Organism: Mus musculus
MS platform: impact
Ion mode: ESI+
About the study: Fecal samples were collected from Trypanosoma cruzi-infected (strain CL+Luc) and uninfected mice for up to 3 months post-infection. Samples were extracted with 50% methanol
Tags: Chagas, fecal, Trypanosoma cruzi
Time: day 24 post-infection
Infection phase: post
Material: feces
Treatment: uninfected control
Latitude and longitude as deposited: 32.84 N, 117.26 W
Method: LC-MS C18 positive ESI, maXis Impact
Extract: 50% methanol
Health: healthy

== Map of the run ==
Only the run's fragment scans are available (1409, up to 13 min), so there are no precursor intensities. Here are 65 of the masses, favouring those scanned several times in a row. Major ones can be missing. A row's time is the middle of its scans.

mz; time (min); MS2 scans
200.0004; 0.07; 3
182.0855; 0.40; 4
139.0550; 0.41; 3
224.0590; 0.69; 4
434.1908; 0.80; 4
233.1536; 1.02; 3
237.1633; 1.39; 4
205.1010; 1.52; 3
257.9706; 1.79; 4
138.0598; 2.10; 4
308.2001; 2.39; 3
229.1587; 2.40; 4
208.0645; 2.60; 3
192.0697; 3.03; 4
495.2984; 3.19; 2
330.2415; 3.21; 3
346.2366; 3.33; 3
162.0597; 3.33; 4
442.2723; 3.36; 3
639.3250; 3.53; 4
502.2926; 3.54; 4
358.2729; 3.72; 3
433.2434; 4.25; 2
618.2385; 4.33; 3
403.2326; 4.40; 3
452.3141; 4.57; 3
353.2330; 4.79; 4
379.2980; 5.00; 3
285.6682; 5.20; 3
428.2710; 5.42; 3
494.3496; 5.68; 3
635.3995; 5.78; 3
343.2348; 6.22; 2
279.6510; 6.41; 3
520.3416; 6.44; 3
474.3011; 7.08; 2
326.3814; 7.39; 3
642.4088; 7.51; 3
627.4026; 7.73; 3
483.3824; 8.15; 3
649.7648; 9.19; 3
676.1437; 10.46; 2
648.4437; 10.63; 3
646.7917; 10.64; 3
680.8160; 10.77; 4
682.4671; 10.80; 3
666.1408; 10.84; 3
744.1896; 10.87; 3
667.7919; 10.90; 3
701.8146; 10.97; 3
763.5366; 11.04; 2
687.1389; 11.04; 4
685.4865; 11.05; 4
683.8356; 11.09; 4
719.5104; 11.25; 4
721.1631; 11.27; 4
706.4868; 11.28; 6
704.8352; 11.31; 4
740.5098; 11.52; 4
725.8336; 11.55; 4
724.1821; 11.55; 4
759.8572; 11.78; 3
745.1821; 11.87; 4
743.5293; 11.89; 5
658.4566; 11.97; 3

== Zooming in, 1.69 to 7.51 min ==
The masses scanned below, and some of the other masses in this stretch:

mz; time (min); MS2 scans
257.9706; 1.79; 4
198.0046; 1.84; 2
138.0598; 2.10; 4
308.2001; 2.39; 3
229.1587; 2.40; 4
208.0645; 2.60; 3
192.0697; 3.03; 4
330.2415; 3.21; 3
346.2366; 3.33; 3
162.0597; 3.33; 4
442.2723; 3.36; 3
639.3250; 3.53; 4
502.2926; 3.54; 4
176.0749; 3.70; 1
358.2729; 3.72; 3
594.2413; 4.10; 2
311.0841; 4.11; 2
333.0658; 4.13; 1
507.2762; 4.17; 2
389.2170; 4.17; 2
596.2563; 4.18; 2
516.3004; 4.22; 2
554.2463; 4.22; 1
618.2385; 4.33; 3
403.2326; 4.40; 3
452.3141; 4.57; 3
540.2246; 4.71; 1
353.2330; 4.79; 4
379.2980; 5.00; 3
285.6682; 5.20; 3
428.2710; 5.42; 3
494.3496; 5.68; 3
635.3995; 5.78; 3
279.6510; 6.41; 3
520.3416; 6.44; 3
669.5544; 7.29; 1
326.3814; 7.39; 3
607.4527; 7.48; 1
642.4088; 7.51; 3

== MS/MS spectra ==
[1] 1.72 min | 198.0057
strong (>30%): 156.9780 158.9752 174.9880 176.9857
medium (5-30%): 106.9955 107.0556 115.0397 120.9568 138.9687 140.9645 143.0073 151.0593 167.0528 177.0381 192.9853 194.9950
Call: Likely inorganic or metal-containing ion.

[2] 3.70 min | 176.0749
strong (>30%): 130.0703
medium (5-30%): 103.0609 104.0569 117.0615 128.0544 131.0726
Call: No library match. Ranked ion formulas (unconfirmed): C7H14NO2S+ 0.80. If right, neutral C7H13NO2S, [M+H]+. Assuming C7H14NO2S+: fragment formulas: 130.0703 C6H12NS+, 128.0544 C6H10NS+. Neutral losses: CH2O2 to 130.0703.

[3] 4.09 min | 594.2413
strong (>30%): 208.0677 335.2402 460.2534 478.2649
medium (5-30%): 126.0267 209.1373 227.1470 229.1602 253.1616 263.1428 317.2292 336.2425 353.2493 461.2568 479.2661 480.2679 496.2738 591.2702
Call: C26H44NO10S2+; most likely C26H43NO10S2 as [M+H]+. No structure assigned. Likely class: Steroids and steroid derivatives.
Candidates for C26H43NO10S2 [M+H]+, with the chance of each: CC(CCC(=O)NCCS(=O)(=O)O)C1CCC2C3C(=O)CC4CC(OS(=O)(=O)O)CCC4(C)C3CC(O)C12C (in silico) 0.04; CC(CCC(=O)NCCS(=O)(=O)O)C1CCC2C3C(OS(=O)(=O)O)CC4CC(=O)CCC4(C)C3CC(O)C12C (in silico) 0.03; CC(CCC(=O)NCCS(=O)(=O)O)C1CCC2C3C(O)CC4CC(=O)CCC4(C)C3CC(OS(=O)(=O)O)C12C (in silico) 0.03; none of these 0.90
Peak formulas, by exact mass: 209.1373 C13H21S+; 227.1470 C13H23OS+; 229.1602 C16H21O+; 263.1428 C19H19O+; 353.2493 C24H33O2+; 460.2534 C22H38NO9+; 496.2738 C26H42NO6S+ (H2O4S lost)

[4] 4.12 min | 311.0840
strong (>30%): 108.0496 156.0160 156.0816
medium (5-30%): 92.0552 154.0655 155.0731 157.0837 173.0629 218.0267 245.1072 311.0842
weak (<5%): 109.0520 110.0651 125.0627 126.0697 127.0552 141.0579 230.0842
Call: Likely Sulfadimethoxine, COc1cc(NS(=O)(=O)c2ccc(N)cc2)nc(OC)n1 (C12H14N4O4S, [M+H]+).
Candidates for C12H14N4O4S [M+H]+, with the chance of each: Sulfadimethoxine, COc1cc(NS(=O)(=O)c2ccc(N)cc2)nc(OC)n1 0.77; sulphamoprine, COc1cc(OC)nc(NS(=O)(=O)c2ccc(N)cc2)n1 0.09; Sulfadoxine, COc1ncnc(NS(=O)(=O)c2ccc(N)cc2)c1OC 0.05; none of these 0.09
Peak formulas, by exact mass: 108.0496 C3H10NOS+; 127.0552 C10H7+; 156.0816 C11H10N+; 311.0842 C12H15N4O4S+ precursor

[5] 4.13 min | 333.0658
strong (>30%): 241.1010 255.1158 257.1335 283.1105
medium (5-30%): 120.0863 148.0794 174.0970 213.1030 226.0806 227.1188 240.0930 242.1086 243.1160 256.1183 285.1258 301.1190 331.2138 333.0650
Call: Comes out with scan 4, and together they fit one molecule, C12H14N4O4S, as [M+H]+ there and [M+Na]+ here. So this ion is probably C12H14N4NaO4S+.

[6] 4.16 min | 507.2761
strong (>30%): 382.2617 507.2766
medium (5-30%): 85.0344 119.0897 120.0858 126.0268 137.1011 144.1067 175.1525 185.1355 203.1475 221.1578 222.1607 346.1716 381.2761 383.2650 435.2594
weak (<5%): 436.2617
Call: Best ion formula, uncertain: C23H43N2O8S+.
Peak formulas, by exact mass: 119.0897 C6H15S+; 120.0858 C5H14NS+; 185.1355 C11H21S+; 203.1475 C11H23OS+; 221.1578 C11H25O2S+; 346.1716 C16H28NO5S+; 381.2761 C21H37N2O4+; 507.2766 C23H43N2O8S+ precursor

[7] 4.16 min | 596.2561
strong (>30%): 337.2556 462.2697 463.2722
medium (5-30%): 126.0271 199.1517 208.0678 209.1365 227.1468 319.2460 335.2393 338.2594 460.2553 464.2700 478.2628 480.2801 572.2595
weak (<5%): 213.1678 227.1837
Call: Tentatively 3-Sulfocholyltaurine, CC(CCC(=O)NCCS(=O)(=O)O)C1CCC2C3C(O)CC4CC(OS(=O)(=O)O)CCC4(C)C3CC(O)C12C or a related isomer (C26H45NO10S2, [M+H]+).
Candidates for C26H45NO10S2 [M+H]+, with the chance of each: 3-Sulfocholyltaurine, CC(CCC(=O)NCCS(=O)(=O)O)C1CCC2C3C(O)CC4CC(OS(=O)(=O)O)CCC4(C)C3CC(O)C12C 0.40; CC(CCC(=O)NCCS(=O)(=O)O)C1CCC2C3C(OS(=O)(=O)O)CC4CC(O)CCC4(C)C3CC(O)C12C 0.13; CC(CCC(=O)NCCS(=O)(=O)O)C1CCC2C3C(OS(=O)(=O)O)C(O)C4CC(O)CCC4(C)C3CCC12C 0.06; none of these 0.41
Peak formulas, by exact mass: 199.1517 C12H23S+; 209.1365 C13H21S+; 213.1678 C13H25S+; 227.1468 C13H23OS+; 227.1837 C14H27S+

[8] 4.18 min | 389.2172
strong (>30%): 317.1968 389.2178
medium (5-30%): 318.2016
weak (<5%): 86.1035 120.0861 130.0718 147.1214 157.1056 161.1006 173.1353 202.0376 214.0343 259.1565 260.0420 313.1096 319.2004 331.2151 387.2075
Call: C17H34NaO8+; most likely C17H34O8 as [M+Na]+. No structure assigned. A better scan would help confirm this.
Candidates for C17H34O8 [M+Na]+, with the chance of each: CCCCOCCOCCOCCOCCOCCOCCC(=O)O 0.23; none of these 0.77

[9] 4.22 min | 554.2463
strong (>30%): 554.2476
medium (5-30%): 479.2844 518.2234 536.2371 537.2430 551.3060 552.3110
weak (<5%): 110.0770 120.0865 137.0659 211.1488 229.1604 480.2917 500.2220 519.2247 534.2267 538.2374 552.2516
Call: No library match. No formula scored well. Neutral losses: H2O to 536.2371, 2 H2O to 518.2234.

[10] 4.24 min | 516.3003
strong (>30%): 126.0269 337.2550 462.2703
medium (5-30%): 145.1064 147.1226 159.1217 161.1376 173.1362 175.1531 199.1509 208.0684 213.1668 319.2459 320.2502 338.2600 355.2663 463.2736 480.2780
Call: Composition C26H46NO7S+; not identified further.
Peak formulas, by exact mass: 145.1064 C8H17S+; 147.1226 C8H19S+; 159.1217 C9H19S+; 161.1376 C9H21S+; 173.1362 C10H21S+; 462.2703 C26H40NO4S+ (3 H2O lost); 480.2780 C26H42NO5S+ (2 H2O lost)

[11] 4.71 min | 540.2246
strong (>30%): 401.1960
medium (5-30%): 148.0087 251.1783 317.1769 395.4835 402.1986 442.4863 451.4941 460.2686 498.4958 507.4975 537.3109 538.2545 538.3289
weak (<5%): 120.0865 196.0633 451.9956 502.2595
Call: Best ion formula, uncertain: C24H39NNaO9S+. Another ion of the same compound would help confirm this.
Peak formulas, by exact mass: 460.2686 C24H39NNaO6+ (SO3 lost)

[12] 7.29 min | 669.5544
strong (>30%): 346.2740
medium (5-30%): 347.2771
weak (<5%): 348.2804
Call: Best ion formula, uncertain: C40H74N2NaO4+.

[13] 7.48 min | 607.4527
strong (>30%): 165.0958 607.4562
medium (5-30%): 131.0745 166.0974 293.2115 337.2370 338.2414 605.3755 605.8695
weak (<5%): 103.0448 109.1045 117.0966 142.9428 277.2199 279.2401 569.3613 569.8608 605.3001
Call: Best ion formula, uncertain: C34H64NaO7+. A better scan would help confirm this.

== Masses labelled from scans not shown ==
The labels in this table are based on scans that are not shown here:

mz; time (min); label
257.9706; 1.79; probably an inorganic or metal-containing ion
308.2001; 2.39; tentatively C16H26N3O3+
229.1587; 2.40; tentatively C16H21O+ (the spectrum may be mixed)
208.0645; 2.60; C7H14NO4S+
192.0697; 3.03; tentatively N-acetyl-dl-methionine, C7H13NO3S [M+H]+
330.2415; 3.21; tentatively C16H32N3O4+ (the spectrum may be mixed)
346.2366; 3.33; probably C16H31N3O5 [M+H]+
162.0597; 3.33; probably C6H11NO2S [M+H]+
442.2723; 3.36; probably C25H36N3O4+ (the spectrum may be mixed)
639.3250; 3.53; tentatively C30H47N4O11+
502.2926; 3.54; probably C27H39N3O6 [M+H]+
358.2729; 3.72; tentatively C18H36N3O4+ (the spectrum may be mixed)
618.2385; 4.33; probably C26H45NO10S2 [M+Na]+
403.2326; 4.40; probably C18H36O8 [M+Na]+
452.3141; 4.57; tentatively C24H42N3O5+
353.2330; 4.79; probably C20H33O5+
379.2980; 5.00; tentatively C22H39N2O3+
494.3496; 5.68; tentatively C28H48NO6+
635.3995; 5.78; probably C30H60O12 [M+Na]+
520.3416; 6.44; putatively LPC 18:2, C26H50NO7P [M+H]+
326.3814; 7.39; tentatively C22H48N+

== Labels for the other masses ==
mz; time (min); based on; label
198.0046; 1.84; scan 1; probably an inorganic or metal-containing ion
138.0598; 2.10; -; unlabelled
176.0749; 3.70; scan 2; unlabelled
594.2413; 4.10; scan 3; probably C26H43NO10S2 [M+H]+
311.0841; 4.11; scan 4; likely Sulfadimethoxine, C12H14N4O4S [M+H]+, often an added standard
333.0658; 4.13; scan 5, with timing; probably [M+Na]+ of the molecule that gives 311.0841 (likely Sulfadimethoxine), often an added standard
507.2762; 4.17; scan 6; tentatively C23H43N2O8S+
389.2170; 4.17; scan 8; probably C17H34O8 [M+Na]+
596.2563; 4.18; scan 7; tentatively 3-Sulfocholyltaurine or an isomer, C26H45NO10S2 [M+H]+
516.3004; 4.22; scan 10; C26H46NO7S+
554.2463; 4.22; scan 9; unlabelled
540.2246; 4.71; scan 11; tentatively C24H39NNaO9S+
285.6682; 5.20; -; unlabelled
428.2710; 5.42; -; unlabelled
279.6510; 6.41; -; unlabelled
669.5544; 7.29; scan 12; tentatively C40H74N2NaO4+
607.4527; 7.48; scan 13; tentatively C34H64NaO7+
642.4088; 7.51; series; probably an ethoxylated polymer, in a series with steps of C2H4O

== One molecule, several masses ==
- At 4.11 min, 2 masses probably come from one molecule, likely Sulfadimethoxine (C12H14N4O4S), often an added standard: 311.0841 [M+H]+ and 333.0658 [M+Na]+.